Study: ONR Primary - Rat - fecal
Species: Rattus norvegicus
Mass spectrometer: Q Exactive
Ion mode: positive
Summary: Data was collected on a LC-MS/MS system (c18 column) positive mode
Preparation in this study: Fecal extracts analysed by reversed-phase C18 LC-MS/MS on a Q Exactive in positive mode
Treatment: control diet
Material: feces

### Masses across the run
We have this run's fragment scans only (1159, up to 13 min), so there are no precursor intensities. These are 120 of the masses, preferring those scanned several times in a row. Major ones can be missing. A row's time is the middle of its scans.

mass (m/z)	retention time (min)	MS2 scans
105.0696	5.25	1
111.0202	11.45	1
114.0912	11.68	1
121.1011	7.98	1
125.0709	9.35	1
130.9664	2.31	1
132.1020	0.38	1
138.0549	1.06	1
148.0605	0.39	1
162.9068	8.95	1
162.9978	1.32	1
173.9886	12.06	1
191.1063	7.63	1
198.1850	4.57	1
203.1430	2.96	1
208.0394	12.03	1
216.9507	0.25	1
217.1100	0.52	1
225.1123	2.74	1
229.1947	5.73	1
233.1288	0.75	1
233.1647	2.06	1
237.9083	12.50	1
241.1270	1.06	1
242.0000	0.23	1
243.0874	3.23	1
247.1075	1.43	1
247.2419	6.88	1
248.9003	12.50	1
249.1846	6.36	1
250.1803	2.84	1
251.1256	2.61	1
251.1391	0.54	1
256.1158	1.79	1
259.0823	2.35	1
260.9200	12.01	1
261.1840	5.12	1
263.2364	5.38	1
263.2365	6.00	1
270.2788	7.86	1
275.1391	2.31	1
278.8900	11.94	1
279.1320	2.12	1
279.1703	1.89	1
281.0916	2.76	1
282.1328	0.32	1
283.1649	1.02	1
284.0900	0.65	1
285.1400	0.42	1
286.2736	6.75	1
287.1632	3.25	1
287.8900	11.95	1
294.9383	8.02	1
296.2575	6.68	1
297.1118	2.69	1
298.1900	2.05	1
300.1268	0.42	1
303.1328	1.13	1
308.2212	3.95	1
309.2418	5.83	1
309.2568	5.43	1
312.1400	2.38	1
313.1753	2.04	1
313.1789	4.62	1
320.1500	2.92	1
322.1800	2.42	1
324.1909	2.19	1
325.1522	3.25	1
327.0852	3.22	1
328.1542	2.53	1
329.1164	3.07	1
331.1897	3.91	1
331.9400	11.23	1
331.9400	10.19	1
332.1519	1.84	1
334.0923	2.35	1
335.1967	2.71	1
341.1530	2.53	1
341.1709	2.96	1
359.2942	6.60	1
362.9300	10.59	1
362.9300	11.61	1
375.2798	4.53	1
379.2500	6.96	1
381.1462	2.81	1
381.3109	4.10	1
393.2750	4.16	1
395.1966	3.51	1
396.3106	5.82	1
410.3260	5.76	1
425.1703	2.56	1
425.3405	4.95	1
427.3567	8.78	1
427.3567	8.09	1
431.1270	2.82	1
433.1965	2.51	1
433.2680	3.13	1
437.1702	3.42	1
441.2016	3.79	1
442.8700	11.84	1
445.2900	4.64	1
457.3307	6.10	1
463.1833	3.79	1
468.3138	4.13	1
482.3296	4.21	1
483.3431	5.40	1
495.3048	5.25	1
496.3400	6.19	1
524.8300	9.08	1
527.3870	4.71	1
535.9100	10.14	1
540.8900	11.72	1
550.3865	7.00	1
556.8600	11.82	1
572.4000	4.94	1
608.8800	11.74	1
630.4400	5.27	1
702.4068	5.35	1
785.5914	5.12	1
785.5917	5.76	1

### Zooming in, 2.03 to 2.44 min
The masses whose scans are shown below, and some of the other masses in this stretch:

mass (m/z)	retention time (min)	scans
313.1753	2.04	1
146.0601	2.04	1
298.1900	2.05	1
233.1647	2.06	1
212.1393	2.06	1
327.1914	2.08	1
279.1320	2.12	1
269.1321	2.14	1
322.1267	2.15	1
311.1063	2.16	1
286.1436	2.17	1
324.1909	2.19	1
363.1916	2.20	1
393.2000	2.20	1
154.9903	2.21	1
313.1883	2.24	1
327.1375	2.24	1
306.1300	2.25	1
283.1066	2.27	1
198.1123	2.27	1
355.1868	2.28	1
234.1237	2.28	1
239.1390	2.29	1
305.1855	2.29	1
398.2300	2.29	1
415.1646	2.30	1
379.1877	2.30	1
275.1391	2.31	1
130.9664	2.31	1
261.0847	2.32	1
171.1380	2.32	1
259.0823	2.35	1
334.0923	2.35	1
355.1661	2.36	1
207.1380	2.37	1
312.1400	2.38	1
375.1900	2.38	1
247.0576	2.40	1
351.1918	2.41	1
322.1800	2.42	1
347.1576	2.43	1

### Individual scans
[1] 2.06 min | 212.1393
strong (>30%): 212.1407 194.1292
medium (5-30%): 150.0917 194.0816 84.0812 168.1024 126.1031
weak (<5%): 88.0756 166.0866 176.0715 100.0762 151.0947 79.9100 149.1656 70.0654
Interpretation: Ion formula probably C10H18N3O2+. Confidence 0.83.
Peaks:
  84.0812 = C5H10N+ (loss of C5H8N2O2)
  88.0756 = C4H10NO+ (loss of C6H8N2O)
  100.0762 = C5H10NO+ (loss of C5H8N2O)
  126.1031 = C6H12N3+ (loss of C4H6O2)
  150.0917 = C9H12NO+ (loss of CH6N2O)
  166.0866 = C9H12NO2+ (loss of CH6N2)
  168.1024 = C9H14NO2+ (loss of CH4N2)
  194.1292 = C10H16N3O+ (loss of H2O)
  212.1407 = C10H18N3O2+ precursor

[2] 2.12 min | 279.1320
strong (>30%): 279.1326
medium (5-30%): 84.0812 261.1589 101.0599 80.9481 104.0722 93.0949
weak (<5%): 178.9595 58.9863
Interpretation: Ion formula probably C12H20N2NaO4+. This ion alone may not settle the call.

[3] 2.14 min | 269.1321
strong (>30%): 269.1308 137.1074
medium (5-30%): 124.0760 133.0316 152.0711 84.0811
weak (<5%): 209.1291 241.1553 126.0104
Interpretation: Candidate ion formulas, none certain: C13H21N2O2S+, score 0.60. Top candidate: [M+H]+ of C13H20N2O2S. Under C13H21N2O2S+: assigned ions: 209.1291 C11H17N2O2+, 152.0711 C8H10NO2+, 137.1074 C8H13N2+, 133.0316 C5H9O2S+, 124.0760 C7H10NO+, 84.0811 C5H10N+. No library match.

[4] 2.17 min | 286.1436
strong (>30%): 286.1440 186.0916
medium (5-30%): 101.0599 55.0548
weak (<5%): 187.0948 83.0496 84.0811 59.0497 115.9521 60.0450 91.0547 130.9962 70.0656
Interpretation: Ion formula C17H20NO3+; adduct and structure open. Confidence 1.00.
Peaks:
  55.0548 = C4H7+
  83.0496 = C5H7O+
  101.0599 = C5H9O2+ (loss of C12H11NO)
  186.0916 = C12H12NO+ (loss of C5H8O2)
  286.1440 = C17H20NO3+ precursor

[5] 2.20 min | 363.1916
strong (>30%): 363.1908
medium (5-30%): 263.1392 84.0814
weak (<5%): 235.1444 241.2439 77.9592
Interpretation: Ion formula probably C19H27N2O5+. Confidence 0.68.
Possible structures for C19H26N2O5 [M+H]+ (probability):
  Cc1cccc(C(=O)O)c1NC(=O)C1CCCCN1C(=O)OC(C)(C)C (in silico), p=0.17
  none of these, p=0.83
Peaks:
  84.0814 = C5H10N+
  235.1444 = C13H19N2O2+ (loss of C6H8O3)
  263.1392 = C14H19N2O3+ (loss of C5H8O2)
  363.1908 = C19H27N2O5+ precursor

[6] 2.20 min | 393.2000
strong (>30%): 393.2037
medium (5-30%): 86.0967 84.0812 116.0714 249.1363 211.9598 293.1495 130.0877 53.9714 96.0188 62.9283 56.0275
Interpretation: Low-mass fragments fit 116.0714 C5H10NO2+, 96.0188 C3H2N3O+, 86.0967 C5H12N+, 84.0812 C5H10N+. Possible markers: 86.0967 (leucine or isoleucine immonium), 84.0812 (lysine or pipecolate immonium). Candidate ion formulas, none certain: C19H26N6NaO2+, score 0.43. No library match.

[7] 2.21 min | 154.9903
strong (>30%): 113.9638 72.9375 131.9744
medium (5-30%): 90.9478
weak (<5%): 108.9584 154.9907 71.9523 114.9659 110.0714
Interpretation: Reads as inorganic or metal-containing ion. Confidence 0.80.

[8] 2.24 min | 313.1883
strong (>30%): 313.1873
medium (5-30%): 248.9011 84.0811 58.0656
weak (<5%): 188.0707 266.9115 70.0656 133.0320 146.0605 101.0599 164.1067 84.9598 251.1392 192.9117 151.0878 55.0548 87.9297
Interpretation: Low-mass fragments fit 101.0599 C5H9O2+, 84.0811 C5H10N+, 70.0656 C4H8N+, 58.0656 C3H8N+, 55.0548 C4H7+. Possible markers: 84.0811 (lysine or pipecolate immonium), 70.0656 (proline immonium). Formula: undetermined. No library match.

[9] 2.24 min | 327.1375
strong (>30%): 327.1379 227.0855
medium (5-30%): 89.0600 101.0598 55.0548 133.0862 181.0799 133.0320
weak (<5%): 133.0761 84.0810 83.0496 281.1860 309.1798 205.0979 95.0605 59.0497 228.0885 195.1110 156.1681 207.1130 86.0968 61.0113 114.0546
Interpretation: Losses from the precursor: C6H10O4 to 181.0799. Low-mass fragments fit 133.0862 C6H13O3+, 133.0761 C8H9N2+, 101.0598 C5H9O2+, 89.0600 C4H9O2+, 84.0810 C5H10N+, 83.0496 C5H7O+, 55.0548 C4H7+. Possible markers: 133.0862 (polyethylene glycol unit), 89.0600 (polyethylene glycol unit). Candidate ion formulas, none certain: C15H23N2O4S+, score 0.28. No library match.

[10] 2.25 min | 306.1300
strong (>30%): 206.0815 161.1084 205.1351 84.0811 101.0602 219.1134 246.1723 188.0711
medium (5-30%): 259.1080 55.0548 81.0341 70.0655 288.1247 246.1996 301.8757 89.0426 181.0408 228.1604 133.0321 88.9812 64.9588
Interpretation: Low-mass fragments fit 101.0602 C5H9O2+, 84.0811 C5H10N+, 81.0341 C5H5O+, 70.0655 C4H8N+, 55.0548 C4H7+. Possible markers: 84.0811 (lysine or pipecolate immonium), 70.0655 (proline immonium). Formula: undetermined. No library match.

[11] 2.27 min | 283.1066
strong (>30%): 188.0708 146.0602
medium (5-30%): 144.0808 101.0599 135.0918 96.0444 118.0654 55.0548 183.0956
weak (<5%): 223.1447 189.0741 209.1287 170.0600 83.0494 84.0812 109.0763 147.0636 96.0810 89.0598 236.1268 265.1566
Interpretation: Ion formula probably C16H15N2O3+. This scan alone may not settle the call. Confidence 0.90.
Possible structures for C16H15N2O3 [M]+ (probability):
  O=C(O)C(Cc1c[nH]c2ccccc12)[n+]1cccc(O)c1 (in silico), p=0.18
  none of these, p=0.82
Peaks:
  55.0548 = C4H7+
  96.0444 = C5H6NO+ (loss of C11H9NO2)
  101.0599 = C5H9O2+ (loss of C11H6N2O)
  118.0654 = C8H8N+ (loss of C8H7NO3)
  135.0918 = C8H11N2+ (loss of C8H4O3)
  144.0808 = C10H10N+ (loss of C6H5NO3)
  146.0602 = C9H8NO+ (loss of C7H7NO2)
  188.0708 = C11H10NO2+ (loss of C5H5NO)

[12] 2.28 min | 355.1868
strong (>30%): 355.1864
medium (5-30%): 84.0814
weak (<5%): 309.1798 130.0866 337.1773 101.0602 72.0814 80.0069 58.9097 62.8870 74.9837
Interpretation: Losses from the precursor: H2O to 337.1773. Candidate ion formulas, none certain: C17H27N2O6+, score 0.76. Top candidate: [M+H]+ of C17H26N2O6. Under C17H27N2O6+: fragment formulas: 337.1773 C17H25N2O5+, 309.1798 C16H25N2O4+, 130.0866 C6H12NO2+, 101.0602 C5H9O2+, 84.0814 C5H10N+, 72.0814 C4H10N+. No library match.

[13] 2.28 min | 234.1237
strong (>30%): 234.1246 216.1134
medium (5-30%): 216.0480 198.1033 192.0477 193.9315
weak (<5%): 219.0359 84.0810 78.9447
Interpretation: Ion formula probably C12H16N3O2+. Confidence 0.62.
Peaks:
  84.0810 = C5H10N+ (loss of C7H6N2O2)
  198.1033 = C12H12N3+ (loss of 2 H2O)
  216.1134 = C12H14N3O+ (loss of H2O)
  234.1246 = C12H16N3O2+ precursor

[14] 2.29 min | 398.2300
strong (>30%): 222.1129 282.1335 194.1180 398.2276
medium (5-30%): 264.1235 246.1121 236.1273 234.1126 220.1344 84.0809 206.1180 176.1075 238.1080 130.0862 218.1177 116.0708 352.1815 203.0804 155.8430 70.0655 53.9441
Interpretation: Low-mass fragments fit 116.0708 C5H10NO2+, 84.0809 C5H10N+, 70.0655 C4H8N+. Possible markers: 84.0809 (lysine or pipecolate immonium). Formula: undetermined. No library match.

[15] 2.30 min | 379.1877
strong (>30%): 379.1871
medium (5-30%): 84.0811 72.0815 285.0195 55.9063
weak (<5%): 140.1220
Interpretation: Low-mass fragments fit 84.0811 C5H10N+, 72.0815 C4H10N+. Possible markers: 84.0811 (lysine or pipecolate immonium). Formula: undetermined. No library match.

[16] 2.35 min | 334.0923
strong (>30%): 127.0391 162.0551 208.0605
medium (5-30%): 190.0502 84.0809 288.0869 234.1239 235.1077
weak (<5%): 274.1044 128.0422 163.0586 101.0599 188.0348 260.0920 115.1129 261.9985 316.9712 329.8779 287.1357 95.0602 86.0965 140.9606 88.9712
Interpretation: Losses from the precursor: CH2O2 to 288.0869. Low-mass fragments fit 84.0809 C5H10N+. Possible markers: 84.0809 (lysine or pipecolate immonium). Formula: undetermined. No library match.

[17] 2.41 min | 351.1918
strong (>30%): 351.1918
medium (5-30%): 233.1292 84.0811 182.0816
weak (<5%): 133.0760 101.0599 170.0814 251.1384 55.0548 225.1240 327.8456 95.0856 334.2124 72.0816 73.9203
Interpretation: Candidate ion formulas, none certain: C18H27N2O5+, score 0.62. Top candidate: [M+H]+ of C18H26N2O5. Under C18H27N2O5+: assigned product ions: 251.1384 C13H19N2O3+, 233.1292 C13H17N2O2+, 225.1240 C11H17N2O3+, 182.0816 C9H12NO3+, 170.0814 C8H12NO3+, 133.0760 C8H9N2+, 101.0599 C5H9O2+, 95.0856 C7H11+, 84.0811 C5H10N+, 72.0816 C4H10N+, 55.0548 C4H7+. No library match.

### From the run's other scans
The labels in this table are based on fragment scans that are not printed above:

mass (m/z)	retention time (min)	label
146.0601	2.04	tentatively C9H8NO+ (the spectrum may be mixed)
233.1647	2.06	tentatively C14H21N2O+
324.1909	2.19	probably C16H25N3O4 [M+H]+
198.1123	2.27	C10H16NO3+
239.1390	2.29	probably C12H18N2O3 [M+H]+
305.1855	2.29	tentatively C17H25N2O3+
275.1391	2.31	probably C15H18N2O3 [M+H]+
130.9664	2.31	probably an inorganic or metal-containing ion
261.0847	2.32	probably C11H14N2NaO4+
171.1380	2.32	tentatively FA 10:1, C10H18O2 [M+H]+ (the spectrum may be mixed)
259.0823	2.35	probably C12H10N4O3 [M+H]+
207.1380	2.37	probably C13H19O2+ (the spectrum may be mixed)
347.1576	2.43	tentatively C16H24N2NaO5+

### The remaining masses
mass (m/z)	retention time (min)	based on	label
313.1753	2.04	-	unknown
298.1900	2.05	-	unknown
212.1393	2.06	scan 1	tentatively C10H18N3O2+
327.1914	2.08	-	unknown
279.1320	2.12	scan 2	tentatively C12H20N2NaO4+
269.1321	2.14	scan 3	unknown
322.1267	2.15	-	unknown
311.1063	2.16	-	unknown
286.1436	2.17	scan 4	C17H20NO3+
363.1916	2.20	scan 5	tentatively C19H27N2O5+
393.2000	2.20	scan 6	unknown
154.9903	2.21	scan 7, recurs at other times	probably an inorganic or metal-containing ion (perhaps background, or a peak's tail)
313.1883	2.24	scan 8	unknown
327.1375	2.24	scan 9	unknown
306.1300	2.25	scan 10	unknown
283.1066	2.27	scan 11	tentatively C16H15N2O3+
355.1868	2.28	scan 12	unknown
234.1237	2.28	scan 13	tentatively C12H16N3O2+
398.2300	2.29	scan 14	unknown
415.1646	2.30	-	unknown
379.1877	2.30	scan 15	unknown
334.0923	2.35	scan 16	unknown
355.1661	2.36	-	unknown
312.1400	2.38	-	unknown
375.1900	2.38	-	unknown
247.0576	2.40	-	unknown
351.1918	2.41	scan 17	unknown
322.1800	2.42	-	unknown